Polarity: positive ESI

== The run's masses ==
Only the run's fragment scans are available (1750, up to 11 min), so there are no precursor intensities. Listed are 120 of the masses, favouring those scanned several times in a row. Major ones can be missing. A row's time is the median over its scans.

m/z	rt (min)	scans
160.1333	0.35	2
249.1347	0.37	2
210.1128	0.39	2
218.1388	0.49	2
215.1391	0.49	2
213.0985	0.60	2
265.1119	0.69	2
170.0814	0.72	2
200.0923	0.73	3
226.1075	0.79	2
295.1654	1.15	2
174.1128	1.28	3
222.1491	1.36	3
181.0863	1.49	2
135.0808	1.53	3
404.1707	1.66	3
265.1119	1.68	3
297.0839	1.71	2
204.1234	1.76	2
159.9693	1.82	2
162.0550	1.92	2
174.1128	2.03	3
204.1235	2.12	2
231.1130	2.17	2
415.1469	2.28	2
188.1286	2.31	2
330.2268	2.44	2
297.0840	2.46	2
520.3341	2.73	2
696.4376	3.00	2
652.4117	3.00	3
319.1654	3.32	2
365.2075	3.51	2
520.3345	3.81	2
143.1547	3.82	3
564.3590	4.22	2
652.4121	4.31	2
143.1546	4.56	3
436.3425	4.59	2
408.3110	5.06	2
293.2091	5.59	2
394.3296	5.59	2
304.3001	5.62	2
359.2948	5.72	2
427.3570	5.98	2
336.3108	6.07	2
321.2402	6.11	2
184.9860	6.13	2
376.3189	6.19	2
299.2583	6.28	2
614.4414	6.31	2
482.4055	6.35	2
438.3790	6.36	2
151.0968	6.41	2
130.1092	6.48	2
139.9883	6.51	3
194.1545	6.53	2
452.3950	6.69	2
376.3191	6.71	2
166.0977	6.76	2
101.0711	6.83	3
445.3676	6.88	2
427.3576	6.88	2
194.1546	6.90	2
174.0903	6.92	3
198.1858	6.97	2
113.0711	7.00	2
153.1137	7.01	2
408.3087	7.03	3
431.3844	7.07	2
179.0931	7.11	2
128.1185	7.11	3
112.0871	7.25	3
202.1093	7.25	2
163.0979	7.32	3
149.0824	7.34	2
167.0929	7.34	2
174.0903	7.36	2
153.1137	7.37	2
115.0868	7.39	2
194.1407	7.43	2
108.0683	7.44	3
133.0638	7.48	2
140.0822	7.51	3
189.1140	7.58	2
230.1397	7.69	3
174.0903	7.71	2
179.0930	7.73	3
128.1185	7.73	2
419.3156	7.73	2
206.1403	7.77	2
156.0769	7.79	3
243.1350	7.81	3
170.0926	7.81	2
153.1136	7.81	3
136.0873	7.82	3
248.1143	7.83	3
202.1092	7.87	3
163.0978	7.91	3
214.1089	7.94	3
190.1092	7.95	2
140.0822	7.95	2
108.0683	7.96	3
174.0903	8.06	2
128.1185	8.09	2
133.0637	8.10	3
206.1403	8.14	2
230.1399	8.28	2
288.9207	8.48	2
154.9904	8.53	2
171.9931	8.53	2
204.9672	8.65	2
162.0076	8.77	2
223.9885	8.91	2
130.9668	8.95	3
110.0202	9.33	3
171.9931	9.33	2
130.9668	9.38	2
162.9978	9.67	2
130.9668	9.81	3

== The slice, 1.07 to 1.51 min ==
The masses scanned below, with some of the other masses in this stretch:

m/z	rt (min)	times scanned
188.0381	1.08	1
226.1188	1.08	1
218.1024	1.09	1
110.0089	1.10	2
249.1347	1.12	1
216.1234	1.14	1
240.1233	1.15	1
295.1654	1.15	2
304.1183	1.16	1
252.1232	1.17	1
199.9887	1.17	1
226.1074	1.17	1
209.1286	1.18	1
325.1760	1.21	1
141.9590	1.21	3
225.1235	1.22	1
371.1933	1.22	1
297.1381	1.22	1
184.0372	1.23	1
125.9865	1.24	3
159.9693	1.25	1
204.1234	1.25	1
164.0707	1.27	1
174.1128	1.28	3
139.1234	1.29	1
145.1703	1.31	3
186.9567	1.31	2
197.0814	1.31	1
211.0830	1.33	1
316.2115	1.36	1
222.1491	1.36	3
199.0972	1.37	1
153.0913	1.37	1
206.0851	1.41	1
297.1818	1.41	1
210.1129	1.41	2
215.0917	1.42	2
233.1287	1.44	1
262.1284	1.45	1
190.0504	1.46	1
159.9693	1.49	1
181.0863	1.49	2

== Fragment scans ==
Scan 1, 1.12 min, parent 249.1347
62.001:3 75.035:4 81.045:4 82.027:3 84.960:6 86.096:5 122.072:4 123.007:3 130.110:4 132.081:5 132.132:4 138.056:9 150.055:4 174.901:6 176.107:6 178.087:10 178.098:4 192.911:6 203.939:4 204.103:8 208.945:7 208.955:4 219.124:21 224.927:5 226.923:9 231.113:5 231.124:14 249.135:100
Ion formula probably C12H17N4O2+.
Assigned peaks:
- 81.045 = C4H5N2+
- 86.096 = C5H12N+
- 122.072 = C6H8N3+
- 123.007 = C4HN3O2+•
- 132.081 = C9H10N+
- 138.056 = C7H8NO2+
- 150.055 = C8H8NO2+ loss of C4H9N3
- 176.107 = C11H14NO+ loss of CH3N3O
- 178.087 = C10H12NO2+ loss of C2H5N3
- 178.098 = C9H12N3O+ loss of C3H5NO
- 219.124 = C11H15N4O+ loss of CH2O
- 231.124 = C12H15N4O+ loss of H2O
- 249.135 = C12H17N4O2+ precursor

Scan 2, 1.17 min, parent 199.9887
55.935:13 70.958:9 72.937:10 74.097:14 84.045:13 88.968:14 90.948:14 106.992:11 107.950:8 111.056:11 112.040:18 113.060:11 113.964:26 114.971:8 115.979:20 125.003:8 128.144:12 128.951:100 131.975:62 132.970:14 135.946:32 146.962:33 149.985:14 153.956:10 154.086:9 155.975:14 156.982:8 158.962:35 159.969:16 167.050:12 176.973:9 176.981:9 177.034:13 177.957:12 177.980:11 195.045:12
Reads as inorganic or metal-containing ion.

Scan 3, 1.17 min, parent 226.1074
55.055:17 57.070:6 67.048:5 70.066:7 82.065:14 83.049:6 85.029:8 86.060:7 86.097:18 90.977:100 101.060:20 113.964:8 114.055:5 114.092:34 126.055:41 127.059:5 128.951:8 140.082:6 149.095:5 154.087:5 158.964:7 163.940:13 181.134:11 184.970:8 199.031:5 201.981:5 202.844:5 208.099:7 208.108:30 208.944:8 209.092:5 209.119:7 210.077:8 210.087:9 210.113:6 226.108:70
Likely formula C11H15NO4 ([M+H]+, ion C11H16NO4+).

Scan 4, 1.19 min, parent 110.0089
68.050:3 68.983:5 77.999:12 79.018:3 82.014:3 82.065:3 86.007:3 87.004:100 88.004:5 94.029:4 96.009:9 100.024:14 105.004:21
Likely magnesium adduct ion: MgC3H4NO2+.

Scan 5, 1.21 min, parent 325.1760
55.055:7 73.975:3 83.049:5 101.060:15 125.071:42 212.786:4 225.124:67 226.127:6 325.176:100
Ion formula probably C16H25N2O5+. Another ion of the same compound would help confirm this.
Assigned peaks:
- 55.055 = C4H7+
- 83.049 = C5H7O+
- 101.060 = C5H9O2+
- 125.071 = C6H9N2O+
- 225.124 = C11H17N2O3+
- 325.176 = C16H25N2O5+ precursor

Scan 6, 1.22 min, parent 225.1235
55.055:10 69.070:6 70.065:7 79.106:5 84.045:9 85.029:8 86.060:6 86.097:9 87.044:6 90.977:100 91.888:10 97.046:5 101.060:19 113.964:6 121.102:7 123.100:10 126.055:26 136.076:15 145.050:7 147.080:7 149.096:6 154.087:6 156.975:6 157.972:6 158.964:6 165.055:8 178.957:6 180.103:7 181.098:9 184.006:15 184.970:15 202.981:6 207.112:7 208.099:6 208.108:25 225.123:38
Ion formula probably C11H17N2O3+.

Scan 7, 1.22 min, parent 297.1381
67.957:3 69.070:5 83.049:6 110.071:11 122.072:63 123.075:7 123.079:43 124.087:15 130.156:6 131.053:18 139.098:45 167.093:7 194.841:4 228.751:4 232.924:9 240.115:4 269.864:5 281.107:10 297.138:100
Formula candidates: C13H21N4O2S+, score 0.72. If right, neutral C13H20N4O2S, [M+H]+. Under C13H21N4O2S+: fragment formulas: 281.107 C12H17N4O2S+, 167.093 C7H11N4O+, 139.098 C6H11N4+, 131.053 C6H11OS+, 124.087 C6H10N3+, 122.072 C6H8N3+, 110.071 C5H8N3+, 83.049 C5H7O+, 69.070 C5H9+.

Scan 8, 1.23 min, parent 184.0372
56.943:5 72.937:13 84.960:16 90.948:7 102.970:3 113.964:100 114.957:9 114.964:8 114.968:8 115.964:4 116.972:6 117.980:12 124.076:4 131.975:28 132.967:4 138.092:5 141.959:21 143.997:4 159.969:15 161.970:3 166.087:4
Reads as inorganic or metal-containing ion.

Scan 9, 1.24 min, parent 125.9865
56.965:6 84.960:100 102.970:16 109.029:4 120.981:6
Likely calcium adduct ion: CaC3H4NO2+.

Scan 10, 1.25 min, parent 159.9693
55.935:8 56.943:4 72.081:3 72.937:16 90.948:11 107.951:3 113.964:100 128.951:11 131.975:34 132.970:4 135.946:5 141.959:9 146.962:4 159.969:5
Reads as inorganic or metal-containing ion.

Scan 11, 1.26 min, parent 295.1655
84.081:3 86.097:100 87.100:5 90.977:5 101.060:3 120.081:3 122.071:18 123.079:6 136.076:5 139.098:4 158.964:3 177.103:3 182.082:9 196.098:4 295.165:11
Tentatively H-Leu-Tyr-OH, CC(C)CC(N)C(=O)NC(Cc1ccc(O)cc1)C(=O)O or a related isomer (C15H22N2O4, [M+H]+). Likely class: Carboxylic acids and derivatives.
Assigned peaks:
- 86.097 = C5H12N+
- 136.076 = C8H10NO+
- 182.082 = C9H12NO3+
- 196.098 = C10H14NO3+ loss of C5H9NO
- 295.165 = C15H23N2O4+ precursor

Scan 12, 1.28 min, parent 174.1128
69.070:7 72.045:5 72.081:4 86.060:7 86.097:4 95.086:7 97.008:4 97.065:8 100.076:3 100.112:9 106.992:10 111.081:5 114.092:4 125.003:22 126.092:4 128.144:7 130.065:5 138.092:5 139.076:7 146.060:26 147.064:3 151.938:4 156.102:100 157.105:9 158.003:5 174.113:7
Likely formula C8H15NO3 ([M+H]+, ion C8H16NO3+).
Ranked candidates for C8H15NO3 [M+H]+:
- 10% 8-amino-3-oxooctanoic acid, NCCCCCC(=O)CC(=O)O
- 90% other
Assigned peaks:
- 69.070 = C5H9+
- 72.045 = C3H6NO+
- 86.060 = C4H8NO+ loss of C4H8O2
- 95.086 = C7H11+ loss of CH5NO3
- 97.065 = C6H9O+ loss of C2H7NO2
- 100.112 = C6H14N+ loss of C2H2O3
- 111.081 = C7H11O+ loss of CH5NO2
- 114.092 = C6H12NO+ loss of C2H4O2
- 126.092 = C7H12NO+ loss of CH4O2
- 138.092 = C8H12NO+ loss of 2 H2O
- 139.076 = C8H11O2+ loss of H2O + NH3
- 156.102 = C8H14NO2+ loss of H2O
- 174.113 = C8H16NO3+ precursor

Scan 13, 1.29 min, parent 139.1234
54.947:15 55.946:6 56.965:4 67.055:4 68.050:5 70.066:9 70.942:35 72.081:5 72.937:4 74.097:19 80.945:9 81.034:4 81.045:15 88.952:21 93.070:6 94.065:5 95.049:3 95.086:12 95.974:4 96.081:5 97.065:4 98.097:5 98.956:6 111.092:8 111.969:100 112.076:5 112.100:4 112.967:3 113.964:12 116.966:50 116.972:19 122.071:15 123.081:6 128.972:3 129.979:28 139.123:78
Ion formula probably C8H15N2+. The call may need more than this one scan. Much of the strong signal is not assigned to this ion.

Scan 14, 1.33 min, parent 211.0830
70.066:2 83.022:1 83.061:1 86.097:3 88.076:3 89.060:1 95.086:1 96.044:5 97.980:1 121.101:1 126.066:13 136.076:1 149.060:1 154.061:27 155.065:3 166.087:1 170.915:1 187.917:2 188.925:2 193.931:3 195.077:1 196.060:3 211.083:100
Tentatively 1,3,7-trimethyluric acid, Cn1c(=O)c2c(nc(O)n2C)n(C)c1=O or a related isomer (C8H10N4O3, [M+H]+). Likely class: Imidazopyrimidines.
Ranked candidates for C8H10N4O3 [M+H]+:
- 34% 1,3,7-trimethyluric acid, Cn1c(=O)c2c(nc(O)n2C)n(C)c1=O
- 18% 1,7,9-trimethyl-3H-purine-2,6,8-trione, Cn1c(=O)[nH]c2c(c1=O)n(C)c(=O)n2C
- 12% 1,3,9-trimethyluric acid, Cn1c(=O)c2[nH]c(=O)n(C)c2n(C)c1=O
- 36% other
Assigned peaks:
- 70.066 = C4H8N+
- 89.060 = C4H9O2+
- 96.044 = C5H6NO+
- 126.066 = C5H8N3O+ loss of C3H3NO2
- 154.061 = C6H8N3O2+ loss of C2H3NO
- 196.060 = C7H8N4O3+•
- 211.083 = C8H11N4O3+ precursor

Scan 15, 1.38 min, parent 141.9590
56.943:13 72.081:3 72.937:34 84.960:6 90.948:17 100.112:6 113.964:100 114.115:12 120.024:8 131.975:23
Reads as inorganic or metal-containing ion.

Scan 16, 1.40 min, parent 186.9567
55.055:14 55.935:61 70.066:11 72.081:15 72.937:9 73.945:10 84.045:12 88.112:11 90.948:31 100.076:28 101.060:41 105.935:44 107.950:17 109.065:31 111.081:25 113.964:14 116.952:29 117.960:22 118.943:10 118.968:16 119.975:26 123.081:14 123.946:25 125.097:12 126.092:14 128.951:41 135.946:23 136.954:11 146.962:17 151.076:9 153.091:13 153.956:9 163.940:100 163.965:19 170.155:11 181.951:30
Reads as inorganic or metal-containing ion.

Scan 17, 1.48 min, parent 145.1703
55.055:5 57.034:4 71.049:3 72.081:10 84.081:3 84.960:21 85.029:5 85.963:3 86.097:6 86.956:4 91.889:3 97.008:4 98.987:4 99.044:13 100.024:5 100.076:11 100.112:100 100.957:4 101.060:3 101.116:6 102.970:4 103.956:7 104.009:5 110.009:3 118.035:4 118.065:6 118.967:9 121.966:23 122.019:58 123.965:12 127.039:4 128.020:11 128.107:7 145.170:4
Likely formula C8H20N2 ([M+H]+, ion C8H21N2+). Much of the strong signal is not assigned to this ion.

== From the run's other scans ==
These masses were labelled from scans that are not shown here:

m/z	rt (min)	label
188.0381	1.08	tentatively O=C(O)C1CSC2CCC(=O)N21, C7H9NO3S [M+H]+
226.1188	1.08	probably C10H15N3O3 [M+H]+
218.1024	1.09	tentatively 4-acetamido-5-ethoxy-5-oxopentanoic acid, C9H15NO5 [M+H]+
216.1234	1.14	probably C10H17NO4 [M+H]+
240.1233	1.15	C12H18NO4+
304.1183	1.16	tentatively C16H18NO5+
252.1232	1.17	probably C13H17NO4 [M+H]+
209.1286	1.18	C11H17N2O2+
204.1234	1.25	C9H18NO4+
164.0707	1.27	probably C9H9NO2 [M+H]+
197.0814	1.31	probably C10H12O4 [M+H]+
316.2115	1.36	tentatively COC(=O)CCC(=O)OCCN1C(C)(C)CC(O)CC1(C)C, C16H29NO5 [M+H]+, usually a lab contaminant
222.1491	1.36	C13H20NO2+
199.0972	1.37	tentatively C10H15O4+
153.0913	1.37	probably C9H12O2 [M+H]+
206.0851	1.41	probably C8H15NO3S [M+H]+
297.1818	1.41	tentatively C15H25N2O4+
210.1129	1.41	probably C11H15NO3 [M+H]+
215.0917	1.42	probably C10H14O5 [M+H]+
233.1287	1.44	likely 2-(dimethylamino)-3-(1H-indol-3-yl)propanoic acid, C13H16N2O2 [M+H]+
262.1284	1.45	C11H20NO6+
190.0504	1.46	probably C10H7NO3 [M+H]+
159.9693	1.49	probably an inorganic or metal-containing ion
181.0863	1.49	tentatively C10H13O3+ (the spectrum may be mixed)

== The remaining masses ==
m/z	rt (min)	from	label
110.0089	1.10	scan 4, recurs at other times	probably a magnesium adduct ion (perhaps background, or a peak's tail)
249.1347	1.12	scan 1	tentatively C12H17N4O2+
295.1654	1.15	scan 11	tentatively H-Leu-Tyr-OH or an isomer, C15H22N2O4 [M+H]+
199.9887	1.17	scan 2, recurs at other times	probably an inorganic or metal-containing ion (perhaps background, or a peak's tail)
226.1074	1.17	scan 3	probably C11H15NO4 [M+H]+
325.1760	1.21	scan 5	tentatively C16H25N2O5+
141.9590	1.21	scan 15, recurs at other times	probably an inorganic or metal-containing ion (perhaps background, or a peak's tail)
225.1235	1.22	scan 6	tentatively C11H17N2O3+
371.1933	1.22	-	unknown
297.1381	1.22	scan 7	unknown
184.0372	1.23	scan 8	probably an inorganic or metal-containing ion
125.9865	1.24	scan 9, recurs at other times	probably a calcium adduct ion (perhaps background, or a peak's tail)
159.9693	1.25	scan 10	probably an inorganic or metal-containing ion
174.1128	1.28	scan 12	probably C8H15NO3 [M+H]+
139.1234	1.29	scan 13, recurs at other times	tentatively C8H15N2+ (the spectrum may be mixed) (perhaps background, or a peak's tail)
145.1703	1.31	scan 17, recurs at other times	probably C8H20N2 [M+H]+ (the spectrum may be mixed) (perhaps background, or a peak's tail)
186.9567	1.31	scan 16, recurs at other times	probably an inorganic or metal-containing ion (perhaps background, or a peak's tail)
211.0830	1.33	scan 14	tentatively 1,3,7-trimethyluric acid or an isomer, C8H10N4O3 [M+H]+